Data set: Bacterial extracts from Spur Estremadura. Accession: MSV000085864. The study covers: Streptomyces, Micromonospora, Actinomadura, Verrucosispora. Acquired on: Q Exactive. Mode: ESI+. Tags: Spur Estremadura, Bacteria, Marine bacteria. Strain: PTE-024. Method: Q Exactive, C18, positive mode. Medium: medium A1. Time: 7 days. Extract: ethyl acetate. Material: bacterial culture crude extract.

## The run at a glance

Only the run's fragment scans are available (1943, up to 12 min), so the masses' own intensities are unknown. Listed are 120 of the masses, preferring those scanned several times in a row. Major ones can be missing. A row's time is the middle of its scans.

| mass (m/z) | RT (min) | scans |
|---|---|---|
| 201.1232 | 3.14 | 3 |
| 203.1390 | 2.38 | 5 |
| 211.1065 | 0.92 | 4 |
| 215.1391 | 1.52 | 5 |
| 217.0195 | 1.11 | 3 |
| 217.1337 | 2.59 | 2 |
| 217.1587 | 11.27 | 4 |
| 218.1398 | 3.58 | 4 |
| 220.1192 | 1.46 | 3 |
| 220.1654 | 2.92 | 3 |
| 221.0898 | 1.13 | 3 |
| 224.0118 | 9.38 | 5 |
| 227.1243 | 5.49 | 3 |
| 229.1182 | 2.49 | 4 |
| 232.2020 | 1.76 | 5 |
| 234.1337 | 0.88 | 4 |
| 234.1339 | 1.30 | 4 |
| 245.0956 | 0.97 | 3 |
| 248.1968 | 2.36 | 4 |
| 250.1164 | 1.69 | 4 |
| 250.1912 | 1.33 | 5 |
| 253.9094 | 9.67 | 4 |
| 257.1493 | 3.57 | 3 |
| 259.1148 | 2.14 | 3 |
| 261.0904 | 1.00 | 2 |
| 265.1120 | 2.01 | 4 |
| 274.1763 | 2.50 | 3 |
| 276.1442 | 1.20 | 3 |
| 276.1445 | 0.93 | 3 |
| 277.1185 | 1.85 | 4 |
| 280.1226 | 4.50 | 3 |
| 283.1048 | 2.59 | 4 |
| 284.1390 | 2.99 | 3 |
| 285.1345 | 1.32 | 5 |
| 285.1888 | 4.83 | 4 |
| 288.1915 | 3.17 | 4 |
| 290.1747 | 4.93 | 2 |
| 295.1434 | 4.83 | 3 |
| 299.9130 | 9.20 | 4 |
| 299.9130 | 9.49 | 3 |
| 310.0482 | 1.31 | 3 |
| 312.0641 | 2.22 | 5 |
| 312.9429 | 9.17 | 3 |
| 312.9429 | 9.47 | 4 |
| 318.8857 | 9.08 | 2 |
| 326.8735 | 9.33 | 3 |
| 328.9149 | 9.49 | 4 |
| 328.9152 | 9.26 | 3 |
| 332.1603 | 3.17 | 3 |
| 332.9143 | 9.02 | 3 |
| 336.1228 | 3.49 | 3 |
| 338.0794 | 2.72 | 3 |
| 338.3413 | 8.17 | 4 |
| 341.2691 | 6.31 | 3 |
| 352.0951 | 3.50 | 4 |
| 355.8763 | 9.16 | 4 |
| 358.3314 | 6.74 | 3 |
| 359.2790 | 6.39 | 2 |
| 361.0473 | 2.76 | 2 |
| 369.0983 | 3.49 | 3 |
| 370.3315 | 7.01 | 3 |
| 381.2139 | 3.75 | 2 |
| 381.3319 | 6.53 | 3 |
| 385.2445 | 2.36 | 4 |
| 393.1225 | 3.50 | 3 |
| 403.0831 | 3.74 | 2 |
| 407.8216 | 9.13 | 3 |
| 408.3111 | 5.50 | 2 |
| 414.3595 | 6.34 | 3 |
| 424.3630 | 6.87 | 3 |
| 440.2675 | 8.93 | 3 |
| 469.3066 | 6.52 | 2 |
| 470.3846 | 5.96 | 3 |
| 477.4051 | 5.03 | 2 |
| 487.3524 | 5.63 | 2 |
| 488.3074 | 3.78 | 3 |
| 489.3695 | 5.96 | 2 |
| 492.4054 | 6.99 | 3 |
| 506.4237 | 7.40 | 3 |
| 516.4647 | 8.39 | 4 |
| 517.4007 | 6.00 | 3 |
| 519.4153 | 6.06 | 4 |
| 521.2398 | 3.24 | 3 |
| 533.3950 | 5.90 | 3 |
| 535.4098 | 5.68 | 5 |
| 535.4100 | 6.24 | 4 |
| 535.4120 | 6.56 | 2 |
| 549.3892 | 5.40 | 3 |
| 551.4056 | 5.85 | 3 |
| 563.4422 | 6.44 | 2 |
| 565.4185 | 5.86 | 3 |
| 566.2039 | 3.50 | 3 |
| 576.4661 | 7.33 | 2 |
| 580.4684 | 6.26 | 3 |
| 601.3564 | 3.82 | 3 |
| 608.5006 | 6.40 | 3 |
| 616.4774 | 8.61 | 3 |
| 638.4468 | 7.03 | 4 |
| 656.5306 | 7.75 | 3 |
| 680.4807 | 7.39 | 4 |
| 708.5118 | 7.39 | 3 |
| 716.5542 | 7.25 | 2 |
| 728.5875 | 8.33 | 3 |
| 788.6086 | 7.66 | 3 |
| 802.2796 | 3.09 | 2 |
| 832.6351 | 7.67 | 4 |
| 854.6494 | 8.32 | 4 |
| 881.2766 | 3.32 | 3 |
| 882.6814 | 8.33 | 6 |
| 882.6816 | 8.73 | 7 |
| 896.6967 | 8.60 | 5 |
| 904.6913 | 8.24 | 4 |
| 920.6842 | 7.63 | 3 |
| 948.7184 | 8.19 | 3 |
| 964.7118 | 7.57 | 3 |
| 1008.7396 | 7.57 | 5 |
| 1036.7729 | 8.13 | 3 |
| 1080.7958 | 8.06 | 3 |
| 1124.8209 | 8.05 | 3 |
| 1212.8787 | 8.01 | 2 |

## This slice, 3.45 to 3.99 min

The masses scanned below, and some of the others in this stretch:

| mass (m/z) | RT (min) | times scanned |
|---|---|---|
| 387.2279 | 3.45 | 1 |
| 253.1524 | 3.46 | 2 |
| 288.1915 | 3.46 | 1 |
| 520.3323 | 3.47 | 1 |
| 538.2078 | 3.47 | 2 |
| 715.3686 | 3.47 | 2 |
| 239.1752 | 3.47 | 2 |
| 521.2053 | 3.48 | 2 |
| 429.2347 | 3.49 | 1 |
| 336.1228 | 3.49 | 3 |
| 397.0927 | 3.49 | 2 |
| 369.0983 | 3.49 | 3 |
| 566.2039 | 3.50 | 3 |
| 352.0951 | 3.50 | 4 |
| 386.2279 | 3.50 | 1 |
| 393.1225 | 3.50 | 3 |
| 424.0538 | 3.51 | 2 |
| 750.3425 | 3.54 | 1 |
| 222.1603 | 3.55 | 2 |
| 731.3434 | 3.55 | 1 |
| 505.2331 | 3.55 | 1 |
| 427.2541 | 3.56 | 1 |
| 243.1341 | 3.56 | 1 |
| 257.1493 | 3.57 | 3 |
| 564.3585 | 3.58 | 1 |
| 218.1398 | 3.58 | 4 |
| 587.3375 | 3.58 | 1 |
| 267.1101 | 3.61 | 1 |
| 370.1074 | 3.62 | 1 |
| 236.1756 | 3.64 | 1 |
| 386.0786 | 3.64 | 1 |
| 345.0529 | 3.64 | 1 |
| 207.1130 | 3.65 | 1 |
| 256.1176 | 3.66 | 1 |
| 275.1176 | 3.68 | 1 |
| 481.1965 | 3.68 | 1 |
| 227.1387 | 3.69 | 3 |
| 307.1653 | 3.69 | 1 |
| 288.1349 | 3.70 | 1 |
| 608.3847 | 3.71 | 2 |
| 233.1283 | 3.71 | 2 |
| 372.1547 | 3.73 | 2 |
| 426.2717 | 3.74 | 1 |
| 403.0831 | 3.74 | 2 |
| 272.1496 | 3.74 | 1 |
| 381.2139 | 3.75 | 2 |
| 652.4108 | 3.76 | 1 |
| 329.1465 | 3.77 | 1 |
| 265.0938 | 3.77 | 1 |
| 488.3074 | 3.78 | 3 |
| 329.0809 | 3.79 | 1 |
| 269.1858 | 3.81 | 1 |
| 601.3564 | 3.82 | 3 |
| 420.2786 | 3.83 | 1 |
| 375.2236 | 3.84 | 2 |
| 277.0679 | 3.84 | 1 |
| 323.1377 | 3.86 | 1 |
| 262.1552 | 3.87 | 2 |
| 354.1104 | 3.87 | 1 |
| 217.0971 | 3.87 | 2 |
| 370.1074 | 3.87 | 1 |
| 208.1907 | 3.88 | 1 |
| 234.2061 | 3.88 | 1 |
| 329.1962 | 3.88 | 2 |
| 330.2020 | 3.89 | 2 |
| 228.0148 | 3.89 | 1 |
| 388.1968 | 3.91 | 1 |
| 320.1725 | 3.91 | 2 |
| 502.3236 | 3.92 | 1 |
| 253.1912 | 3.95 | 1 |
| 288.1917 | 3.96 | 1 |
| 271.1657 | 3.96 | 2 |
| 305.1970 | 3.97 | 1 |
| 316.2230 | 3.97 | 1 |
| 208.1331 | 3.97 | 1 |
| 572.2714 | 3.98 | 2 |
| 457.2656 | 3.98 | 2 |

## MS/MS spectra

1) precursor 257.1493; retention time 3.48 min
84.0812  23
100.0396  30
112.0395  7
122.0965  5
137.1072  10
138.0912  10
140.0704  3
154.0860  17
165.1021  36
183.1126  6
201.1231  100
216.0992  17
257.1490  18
Assigned product ions: 201.1231 C9H17N2O3+, 165.1021 C9H13N2O+, 100.0396 C4H6NO2+, 84.0812 C5H10N+. Ion C12H21N2O4+, likely [M+H]+ of C12H20N2O4; structure open. (p = 0.96).
Structure candidates for C12H20N2O4 [M+H]+, most likely first: CCC(=O)N(O)CCCCCN1C(=O)CCC1=O (in silico): 0.14; other: 0.86

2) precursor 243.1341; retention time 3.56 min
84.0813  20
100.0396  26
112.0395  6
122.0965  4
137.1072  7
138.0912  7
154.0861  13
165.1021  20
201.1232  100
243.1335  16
Fragments: 201.1232 C9H17N2O3+, 165.1021 C9H13N2O+, 100.0396 C4H6NO2+. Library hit: UNII-73HDP58ZFK; C11H18N2O4; [M+H]+; CC(=O)N(O)CCCCCN1C(=O)CCC1=O. Could also be CC(=O)N(O)CCCCCn1c(O)ccc1O.

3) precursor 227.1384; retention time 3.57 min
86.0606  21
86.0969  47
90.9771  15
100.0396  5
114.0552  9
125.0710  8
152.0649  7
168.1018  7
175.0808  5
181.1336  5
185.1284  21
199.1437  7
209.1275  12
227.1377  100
Fragments: 209.1275 C11H17N2O2+, 185.1284 C9H17N2O2+, 125.0710 C6H9N2O+, 114.0552 C5H8NO2+, 86.0969 C5H12N+, 86.0606 C4H8NO+. The ion is C11H19N2O3+. (p = 1.00)

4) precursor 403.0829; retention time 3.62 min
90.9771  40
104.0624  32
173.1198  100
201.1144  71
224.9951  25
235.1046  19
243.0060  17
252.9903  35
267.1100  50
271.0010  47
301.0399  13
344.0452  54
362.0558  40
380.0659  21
Tentative formulas, best first: C14H20N4O6PS+ 0.14.

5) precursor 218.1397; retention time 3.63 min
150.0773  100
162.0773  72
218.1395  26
Losses from the precursor: C4H8 to 162.0773, C5H8 to 150.0773. Assigned product ions: 162.0773 C7H8N5+, 150.0773 C6H8N5+. [M+H]+ of C11H15N5; best candidate, uncertain: 9-methyl-N-(3-methylbut-2-enyl)purin-6-amine, CC(C)=CCNc1ncnc2c1ncn2C. (p = 0.51).
Structure candidates for C11H15N5 [M+H]+, most likely first: 9-methyl-N-(3-methylbut-2-enyl)purin-6-amine, CC(C)=CCNc1ncnc2c1ncn2C: 0.51; CC(C)=CCNc1ncnc2c1cnn2C: 0.07; 7-methyl-N-(3-methylbut-2-enyl)purin-6-amine, CC(C)=CCNc1ncnc2ncn(C)c12: 0.07; other: 0.35

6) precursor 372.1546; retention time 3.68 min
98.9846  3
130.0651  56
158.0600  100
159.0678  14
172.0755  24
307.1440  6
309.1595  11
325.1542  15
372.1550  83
Assigned product ions: 172.0755 C11H10NO+, 158.0600 C10H8NO+, 130.0651 C9H8N+. Tentative composition C19H22N3O5+. (p = 0.65)

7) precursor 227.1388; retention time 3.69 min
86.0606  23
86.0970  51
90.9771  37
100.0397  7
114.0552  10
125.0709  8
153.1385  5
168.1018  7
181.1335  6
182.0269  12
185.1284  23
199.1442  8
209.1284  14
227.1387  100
Losses from the precursor: H2O to 209.1284, CO to 199.1442, C2H2O to 185.1284, CH2O2 to 181.1335. Fragments: 86.0970 C5H12N+, 86.0606 C4H8NO+. [M+H]+ of C11H18N2O3; a weak lead is cyclo(L-Leu-L-4-Hyp), CC(C)CC1NC(=O)C2CC(O)CN2C1=O or something close to it. (p = 0.52)

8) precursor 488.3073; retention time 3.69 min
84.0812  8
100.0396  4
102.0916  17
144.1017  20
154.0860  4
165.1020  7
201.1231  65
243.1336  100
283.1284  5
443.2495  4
Fragment formulas: 243.1336 C11H19N2O4+, 201.1231 C9H17N2O3+, 144.1017 C7H14NO2+, 102.0916 C5H12NO+. Ion C22H42N5O7+, likely [M+H]+ of C22H41N5O7; structure open. (p = 0.86).
Structure candidates for C22H41N5O7 [M+H]+, most likely first: CC(=O)N(O)CCCCCNC(=O)CCC(=O)N(O)CCCCCNC(=O)CCC(=O)N(C)C (in silico): 0.06; CCNC(=O)CCC(=O)NCCCCCN(O)C(=O)CCC(=O)NCCCCCN(O)C(C)=O (in silico): 0.05; other: 0.89

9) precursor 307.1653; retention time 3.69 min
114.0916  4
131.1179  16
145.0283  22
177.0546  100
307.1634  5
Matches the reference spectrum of N-(4-acetamidobutyl)-3-(4-hydroxy-3-methoxyphenyl)prop-2-enamide. Formula C16H22N2O4, ion [M+H]+, structure O(C)c1cc(C=CC(=O)NCCCCNC(C)=O)ccc1O.

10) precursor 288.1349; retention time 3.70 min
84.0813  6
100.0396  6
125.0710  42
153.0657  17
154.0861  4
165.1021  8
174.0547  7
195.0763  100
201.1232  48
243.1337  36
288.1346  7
Assigned ions: 195.0763 C9H11N2O3+, 125.0710 C6H9N2O+. The ion is C15H18N3O3+. (p = 1.00)

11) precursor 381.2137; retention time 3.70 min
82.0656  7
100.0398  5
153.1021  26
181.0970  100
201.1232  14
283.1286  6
Fragments with one fitting formula: 100.0398 C4H6NO2+, 82.0656 C5H8N+. Tentative formulas, best first: C18H29N4O5+ 0.20.

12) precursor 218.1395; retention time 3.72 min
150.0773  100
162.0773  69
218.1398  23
Peaks explained: 162.0773 C7H8N5+, 150.0773 C6H8N5+. Ion C11H16N5+, likely [M+H]+ of C11H15N5; structure open. (p = 0.95).
Structure candidates for C11H15N5 [M+H]+, most likely first: 9-methyl-N-(3-methylbut-2-enyl)purin-6-amine, CC(C)=CCNc1ncnc2c1ncn2C: 0.26; N-methyl-N-(3-methylbut-2-enyl)-7H-purin-6-amine, CC(C)=CCN(C)c1ncnc2nc[nH]c12: 0.11; CC(C)=CCNc1ncnc2c1cnn2C: 0.08; 7-methyl-N-(3-methylbut-2-enyl)purin-6-amine, CC(C)=CCNc1ncnc2ncn(C)c12: 0.07; other: 0.48

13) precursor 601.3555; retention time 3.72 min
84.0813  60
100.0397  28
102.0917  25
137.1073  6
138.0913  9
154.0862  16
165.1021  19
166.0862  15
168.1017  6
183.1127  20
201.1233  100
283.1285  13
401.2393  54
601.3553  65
Assigned ions: 401.2393 C18H33N4O6+, 201.1233 C9H17N2O3+, 100.0397 C4H6NO2+, 84.0813 C5H10N+. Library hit: deferrioxamine E; C27H48N6O9; [M+H]+; C1CCCNC(=O)CCC(=O)N(O)CCCCCNC(=O)CCC(=O)N(O)CCCCCNC(=O)CCC(=O)N(O)C1.

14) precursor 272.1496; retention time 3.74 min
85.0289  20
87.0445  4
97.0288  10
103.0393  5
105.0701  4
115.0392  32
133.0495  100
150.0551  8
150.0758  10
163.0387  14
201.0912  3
Tentative formulas, best first: C13H22NO5+ 0.50. If C13H22NO5+: assigned product ions: 133.0495 C5H9O4+, 115.0392 C5H7O3+, 97.0288 C5H5O2+, 85.0289 C4H5O2+.

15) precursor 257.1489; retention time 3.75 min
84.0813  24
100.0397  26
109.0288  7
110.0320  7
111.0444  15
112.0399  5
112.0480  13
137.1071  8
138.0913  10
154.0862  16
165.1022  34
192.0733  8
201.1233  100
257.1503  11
Ion C12H21N2O4+, likely [M+H]+ of C12H20N2O4; structure open. (p = 0.92).
Structure candidates for C12H20N2O4 [M+H]+, most likely first: CCC(=O)N(O)CCCCCN1C(=O)CCC1=O (in silico): 0.14; other: 0.86

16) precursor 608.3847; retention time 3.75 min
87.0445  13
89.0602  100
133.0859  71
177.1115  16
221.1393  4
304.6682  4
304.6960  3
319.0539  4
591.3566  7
Assigned ions: 177.1115 C8H17O4+, 133.0859 C6H13O3+, 89.0602 C4H9O2+. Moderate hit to HO-PEG13-OH, OCCOCCOCCOCCOCCOCCOCCOCCOCCOCCOCCOCCOCCO; C26H54O14 as [M+NH4]+. The formula is firmer than the structure.

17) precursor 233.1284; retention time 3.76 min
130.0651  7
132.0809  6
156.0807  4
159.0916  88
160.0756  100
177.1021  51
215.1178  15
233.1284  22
Fragments: 160.0756 C10H10NO+, 159.0916 C10H11N2+. Ion C13H17N2O2+, likely [M+H]+ of C13H16N2O2; structure open. (p = 0.98).
Structure candidates for C13H16N2O2 [M+H]+, most likely first: C3:0 Serotonin, CCC(=O)NCCc1c[nH]c2ccc(O)cc12 (in silico): 0.10; other: 0.90

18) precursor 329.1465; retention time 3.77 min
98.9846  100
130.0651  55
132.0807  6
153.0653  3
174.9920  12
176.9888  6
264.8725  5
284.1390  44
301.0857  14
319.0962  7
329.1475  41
Elutes with scan 9, and together they fit one molecule, C16H22N2O4, as [M+H]+ there and [M+Na]+ here. Going by this scan only: [M+Na]+ of C16H22N2O4, probably COc1cc(C=CC(=O)NCCCCNC(C)=O)ccc1O. This ion alone may not settle the call. (p = 0.82)

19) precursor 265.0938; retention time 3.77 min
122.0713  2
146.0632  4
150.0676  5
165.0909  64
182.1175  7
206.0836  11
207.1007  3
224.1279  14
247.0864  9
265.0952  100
Tentative formulas, best first: C11H13N4O4+ 0.09.

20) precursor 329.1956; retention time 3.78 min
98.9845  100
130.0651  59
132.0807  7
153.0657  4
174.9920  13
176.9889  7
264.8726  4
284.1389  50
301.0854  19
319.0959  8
Losses from the precursor: C2H7N to 284.1389. Fragments with one fitting formula: 132.0807 C9H10N+, 130.0651 C9H8N+. Commonly read as 130.0651 (indole methylene), though other structures fit.

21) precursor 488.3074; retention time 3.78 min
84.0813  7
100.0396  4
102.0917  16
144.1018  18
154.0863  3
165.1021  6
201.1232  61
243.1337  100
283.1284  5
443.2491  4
Assigned ions: 243.1337 C11H19N2O4+, 201.1232 C9H17N2O3+. Ion C22H42N5O7+, likely [M+H]+ of C22H41N5O7; structure open. (p = 0.86).
Structure candidates for C22H41N5O7 [M+H]+, most likely first: CC(=O)N(O)CCCCCNC(=O)CCC(=O)N(O)CCCCCNC(=O)CCC(=O)N(C)C (in silico): 0.06; CCNC(=O)CCC(=O)NCCCCCN(O)C(=O)CCC(=O)NCCCCCN(O)C(C)=O (in silico): 0.05; other: 0.89

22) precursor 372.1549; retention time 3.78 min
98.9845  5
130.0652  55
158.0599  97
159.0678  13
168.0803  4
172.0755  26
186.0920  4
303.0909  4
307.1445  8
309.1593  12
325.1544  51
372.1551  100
Assigned product ions: 172.0755 C11H10NO+, 158.0599 C10H8NO+, 130.0652 C9H8N+. Tentative composition C19H22N3O5+. (p = 0.65)

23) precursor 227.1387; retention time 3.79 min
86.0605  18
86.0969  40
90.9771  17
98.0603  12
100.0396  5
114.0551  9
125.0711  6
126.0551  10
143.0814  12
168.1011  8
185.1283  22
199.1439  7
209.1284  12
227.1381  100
Peaks explained: 185.1283 C9H17N2O2+, 98.0603 C5H8NO+, 86.0969 C5H12N+, 86.0605 C4H8NO+. Ion C11H19N2O3+, likely [M+H]+ of C11H18N2O3; structure open. (p = 0.88) Likely class: Carboxylic acids and derivatives.

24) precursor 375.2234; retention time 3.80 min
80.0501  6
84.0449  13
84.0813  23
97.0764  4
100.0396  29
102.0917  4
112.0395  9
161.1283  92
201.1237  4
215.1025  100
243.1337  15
Fragment formulas: 215.1025 C9H15N2O4+, 161.1283 C7H17N2O2+. Ion C16H31N4O6+, likely [M+H]+ of C16H30N4O6; structure open. (p = 0.98)

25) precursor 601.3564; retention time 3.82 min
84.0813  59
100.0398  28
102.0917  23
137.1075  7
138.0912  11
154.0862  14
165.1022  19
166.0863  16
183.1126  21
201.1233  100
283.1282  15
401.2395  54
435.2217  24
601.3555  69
Assigned product ions: 401.2395 C18H33N4O6+, 201.1233 C9H17N2O3+, 100.0398 C4H6NO2+, 84.0813 C5H10N+. Level 2: deferrioxamine E | C27H48N6O9 | [M+H]+ | O=C1CCC(=O)N(O)CCCCCNC(=O)CCC(=O)N(O)CCCCCNC(=O)CCC(=O)N(O)CCCCCN1

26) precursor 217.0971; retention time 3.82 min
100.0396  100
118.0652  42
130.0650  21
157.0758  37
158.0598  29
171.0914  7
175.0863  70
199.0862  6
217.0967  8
Peaks explained: 175.0863 C10H11N2O+, 100.0396 C4H6NO2+. The ion is C12H13N2O2+. (p = 1.00)

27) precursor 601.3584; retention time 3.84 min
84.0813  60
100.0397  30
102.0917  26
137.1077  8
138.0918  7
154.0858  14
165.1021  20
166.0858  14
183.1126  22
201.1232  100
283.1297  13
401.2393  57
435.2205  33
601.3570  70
Level 2: deferrioxamine E | C27H48N6O9 | [M+H]+ | O=C1CCC(=O)N(O)CCCCCNC(=O)CCC(=O)N(O)CCCCCNC(=O)CCC(=O)N(O)CCCCCN1

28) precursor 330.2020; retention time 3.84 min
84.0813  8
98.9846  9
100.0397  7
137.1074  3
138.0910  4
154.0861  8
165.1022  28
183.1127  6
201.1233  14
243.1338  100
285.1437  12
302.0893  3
Losses from the precursor: C2H7N to 285.1437. Tentative formulas, best first: C15H28N3O5+ 0.65. If right, neutral C15H27N3O5, [M+H]+. If C15H28N3O5+: assigned product ions: 285.1437 C13H21N2O5+, 243.1338 C11H19N2O4+, 201.1233 C9H17N2O3+, 165.1022 C9H13N2O+.

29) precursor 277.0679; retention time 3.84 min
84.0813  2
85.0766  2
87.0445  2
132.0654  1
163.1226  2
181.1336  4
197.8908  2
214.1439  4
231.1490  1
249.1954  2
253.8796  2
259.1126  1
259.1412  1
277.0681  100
Fragments with one fitting formula: 132.0654 C5H10NO3+, 87.0445 C4H7O2+, 85.0766 C4H9N2+.

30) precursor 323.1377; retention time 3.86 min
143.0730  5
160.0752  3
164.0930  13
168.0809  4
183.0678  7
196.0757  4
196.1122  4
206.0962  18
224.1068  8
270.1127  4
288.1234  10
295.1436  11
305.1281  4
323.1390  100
Losses from the precursor: H2O to 305.1281, CO to 295.1436.

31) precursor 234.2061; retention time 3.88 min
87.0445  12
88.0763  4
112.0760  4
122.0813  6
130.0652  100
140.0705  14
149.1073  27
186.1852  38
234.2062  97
Tentative composition C12H28NO3+. This spectrum alone may not be enough to confirm it.

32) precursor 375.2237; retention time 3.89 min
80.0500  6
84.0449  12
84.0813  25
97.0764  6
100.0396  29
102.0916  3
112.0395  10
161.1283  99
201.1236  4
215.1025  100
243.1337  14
Fragment formulas: 215.1025 C9H15N2O4+, 161.1283 C7H17N2O2+, 100.0396 C4H6NO2+, 84.0813 C5H10N+. Ion C16H31N4O6+, likely [M+H]+ of C16H30N4O6; structure open. (p = 0.98)

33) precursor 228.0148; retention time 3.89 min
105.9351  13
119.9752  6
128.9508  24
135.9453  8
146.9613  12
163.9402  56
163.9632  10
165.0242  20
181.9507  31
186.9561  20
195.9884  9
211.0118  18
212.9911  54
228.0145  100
Likely inorganic or metal-containing ion. (p = 0.80)

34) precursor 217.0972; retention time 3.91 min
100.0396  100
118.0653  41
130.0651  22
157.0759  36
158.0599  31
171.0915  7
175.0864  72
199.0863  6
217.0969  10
Fragment formulas: 175.0864 C10H11N2O+, 158.0599 C10H8NO+, 157.0759 C10H9N2+, 130.0651 C9H8N+, 118.0653 C8H8N+, 100.0396 C4H6NO2+. The ion is C12H13N2O2+. (p = 1.00)

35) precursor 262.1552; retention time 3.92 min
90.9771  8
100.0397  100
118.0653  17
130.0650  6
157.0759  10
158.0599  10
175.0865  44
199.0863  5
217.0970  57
Assigned ions: 217.0970 C12H13N2O2+, 175.0865 C10H11N2O+, 118.0653 C8H8N+, 100.0397 C4H6NO2+. Ion C14H20N3O2+; neutral C14H19N3O2, RDBE 7; structure open.

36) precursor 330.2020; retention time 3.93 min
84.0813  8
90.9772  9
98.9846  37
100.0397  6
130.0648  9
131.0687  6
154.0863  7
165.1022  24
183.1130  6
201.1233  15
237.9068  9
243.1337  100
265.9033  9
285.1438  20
Losses from the precursor: C2H7N to 285.1438. Fragments with one fitting formula: 130.0648 C9H8N+, 100.0397 C4H6NO2+, 84.0813 C5H10N+.

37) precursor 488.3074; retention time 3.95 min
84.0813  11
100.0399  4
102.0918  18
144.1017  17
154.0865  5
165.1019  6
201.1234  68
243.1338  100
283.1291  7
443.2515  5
Fragments: 243.1338 C11H19N2O4+, 201.1234 C9H17N2O3+, 102.0918 C5H12NO+. Ion C22H42N5O7+, likely [M+H]+ of C22H41N5O7; structure open. (p = 0.86).
Structure candidates for C22H41N5O7 [M+H]+, most likely first: CC(=O)N(O)CCCCCNC(=O)CCC(=O)N(O)CCCCCNC(=O)CCC(=O)N(C)C (in silico): 0.06; CCNC(=O)CCC(=O)NCCCCCN(O)C(=O)CCC(=O)NCCCCCN(O)C(C)=O (in silico): 0.05; other: 0.89

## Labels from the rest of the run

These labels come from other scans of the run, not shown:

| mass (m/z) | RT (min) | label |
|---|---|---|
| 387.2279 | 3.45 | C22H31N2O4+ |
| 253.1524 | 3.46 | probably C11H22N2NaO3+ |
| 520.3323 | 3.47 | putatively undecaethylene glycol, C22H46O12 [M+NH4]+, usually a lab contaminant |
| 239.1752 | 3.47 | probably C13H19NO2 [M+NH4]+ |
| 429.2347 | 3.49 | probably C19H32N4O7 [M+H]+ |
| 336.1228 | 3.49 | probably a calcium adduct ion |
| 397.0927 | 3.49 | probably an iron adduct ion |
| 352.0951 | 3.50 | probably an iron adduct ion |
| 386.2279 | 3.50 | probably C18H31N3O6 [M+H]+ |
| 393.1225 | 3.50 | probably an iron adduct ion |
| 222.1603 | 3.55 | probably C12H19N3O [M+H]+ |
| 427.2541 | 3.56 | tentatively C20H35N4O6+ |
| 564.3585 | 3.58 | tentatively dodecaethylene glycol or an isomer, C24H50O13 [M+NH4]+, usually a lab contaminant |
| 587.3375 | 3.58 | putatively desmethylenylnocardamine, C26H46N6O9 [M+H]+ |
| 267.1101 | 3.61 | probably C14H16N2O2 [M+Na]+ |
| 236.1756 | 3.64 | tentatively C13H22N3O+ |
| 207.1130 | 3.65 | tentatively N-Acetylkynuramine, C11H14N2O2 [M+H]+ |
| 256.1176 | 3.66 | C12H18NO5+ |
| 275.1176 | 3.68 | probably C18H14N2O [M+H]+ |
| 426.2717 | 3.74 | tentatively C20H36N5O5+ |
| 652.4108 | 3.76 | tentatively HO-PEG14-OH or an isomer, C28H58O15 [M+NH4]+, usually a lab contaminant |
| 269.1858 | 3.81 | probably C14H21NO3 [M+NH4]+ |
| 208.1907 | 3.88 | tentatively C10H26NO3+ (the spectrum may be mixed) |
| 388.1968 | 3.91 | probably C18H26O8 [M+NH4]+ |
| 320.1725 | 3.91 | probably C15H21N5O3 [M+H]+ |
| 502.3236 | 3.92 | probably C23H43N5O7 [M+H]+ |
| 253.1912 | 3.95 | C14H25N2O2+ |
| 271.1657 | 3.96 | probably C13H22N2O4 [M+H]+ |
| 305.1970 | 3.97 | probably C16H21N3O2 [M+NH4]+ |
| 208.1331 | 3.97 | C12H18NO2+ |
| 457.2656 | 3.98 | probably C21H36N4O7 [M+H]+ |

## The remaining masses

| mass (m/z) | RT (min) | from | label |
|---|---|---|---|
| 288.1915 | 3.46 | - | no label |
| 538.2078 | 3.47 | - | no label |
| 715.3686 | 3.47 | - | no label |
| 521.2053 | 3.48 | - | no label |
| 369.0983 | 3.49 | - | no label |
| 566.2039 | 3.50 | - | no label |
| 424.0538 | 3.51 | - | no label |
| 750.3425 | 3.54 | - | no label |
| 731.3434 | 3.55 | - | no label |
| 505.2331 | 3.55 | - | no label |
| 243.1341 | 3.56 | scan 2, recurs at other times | putatively UNII-73HDP58ZFK or an isomer, C11H18N2O4 [M+H]+ (perhaps background, or a peak's tail) |
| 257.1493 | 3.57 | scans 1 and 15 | probably C12H20N2O4 [M+H]+ |
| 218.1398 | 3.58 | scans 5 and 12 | tentatively 9-methyl-N-(3-methylbut-2-enyl)purin-6-amine, C11H15N5 [M+H]+ |
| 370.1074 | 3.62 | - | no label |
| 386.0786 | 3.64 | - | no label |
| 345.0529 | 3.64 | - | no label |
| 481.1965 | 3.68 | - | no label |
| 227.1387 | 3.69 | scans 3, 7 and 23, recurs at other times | tentatively cyclo(L-Leu-L-4-Hyp) or an isomer, C11H18N2O3 [M+H]+ (perhaps background, or a peak's tail) |
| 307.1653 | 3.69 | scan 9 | putatively N-(4-acetamidobutyl)-3-(4-hydroxy-3-methoxyphenyl)prop-2-enamide, C16H22N2O4 [M+H]+ |
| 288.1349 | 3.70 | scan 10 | C15H18N3O3+ |
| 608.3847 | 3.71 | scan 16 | tentatively HO-PEG13-OH or an isomer, C26H54O14 [M+NH4]+, usually a lab contaminant |
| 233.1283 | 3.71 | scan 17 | probably C13H16N2O2 [M+H]+ |
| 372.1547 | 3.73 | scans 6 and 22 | tentatively C19H22N3O5+ |
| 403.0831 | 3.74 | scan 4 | no label |
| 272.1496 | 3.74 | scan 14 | no label |
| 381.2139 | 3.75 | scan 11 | no label |
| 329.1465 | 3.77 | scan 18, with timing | likely COc1cc(C=CC(=O)NCCCCNC(C)=O)ccc1O, C16H22N2O4 [M+Na]+, though it may just be [M+Na]+ of the molecule that gives 307.1653 (C16H22N2O4) |
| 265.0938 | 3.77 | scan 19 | no label |
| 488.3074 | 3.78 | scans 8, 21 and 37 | probably C22H41N5O7 [M+H]+ |
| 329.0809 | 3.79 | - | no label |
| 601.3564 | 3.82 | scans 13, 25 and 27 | putatively deferrioxamine E, C27H48N6O9 [M+H]+ |
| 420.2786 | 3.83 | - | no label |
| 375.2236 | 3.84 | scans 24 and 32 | probably C16H30N4O6 [M+H]+ |
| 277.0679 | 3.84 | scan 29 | no label |
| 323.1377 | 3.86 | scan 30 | no label |
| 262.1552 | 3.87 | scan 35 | C14H20N3O2+ |
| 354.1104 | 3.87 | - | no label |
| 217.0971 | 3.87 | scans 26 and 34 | C12H13N2O2+ |
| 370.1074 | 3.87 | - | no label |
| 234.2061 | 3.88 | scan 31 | tentatively C12H28NO3+ |
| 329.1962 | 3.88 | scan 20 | no label |
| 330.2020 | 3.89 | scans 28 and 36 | no label |
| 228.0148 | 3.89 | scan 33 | probably an inorganic or metal-containing ion |
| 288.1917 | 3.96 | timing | probably [M+NH4]+ of the molecule that gives 271.1657 (C13H22N2O4) |
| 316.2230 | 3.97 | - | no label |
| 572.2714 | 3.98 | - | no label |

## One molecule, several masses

- At 3.96 min, 2 masses probably come from one molecule, C13H22N2O4: 271.1657 [M+H]+ and 288.1917 [M+NH4]+.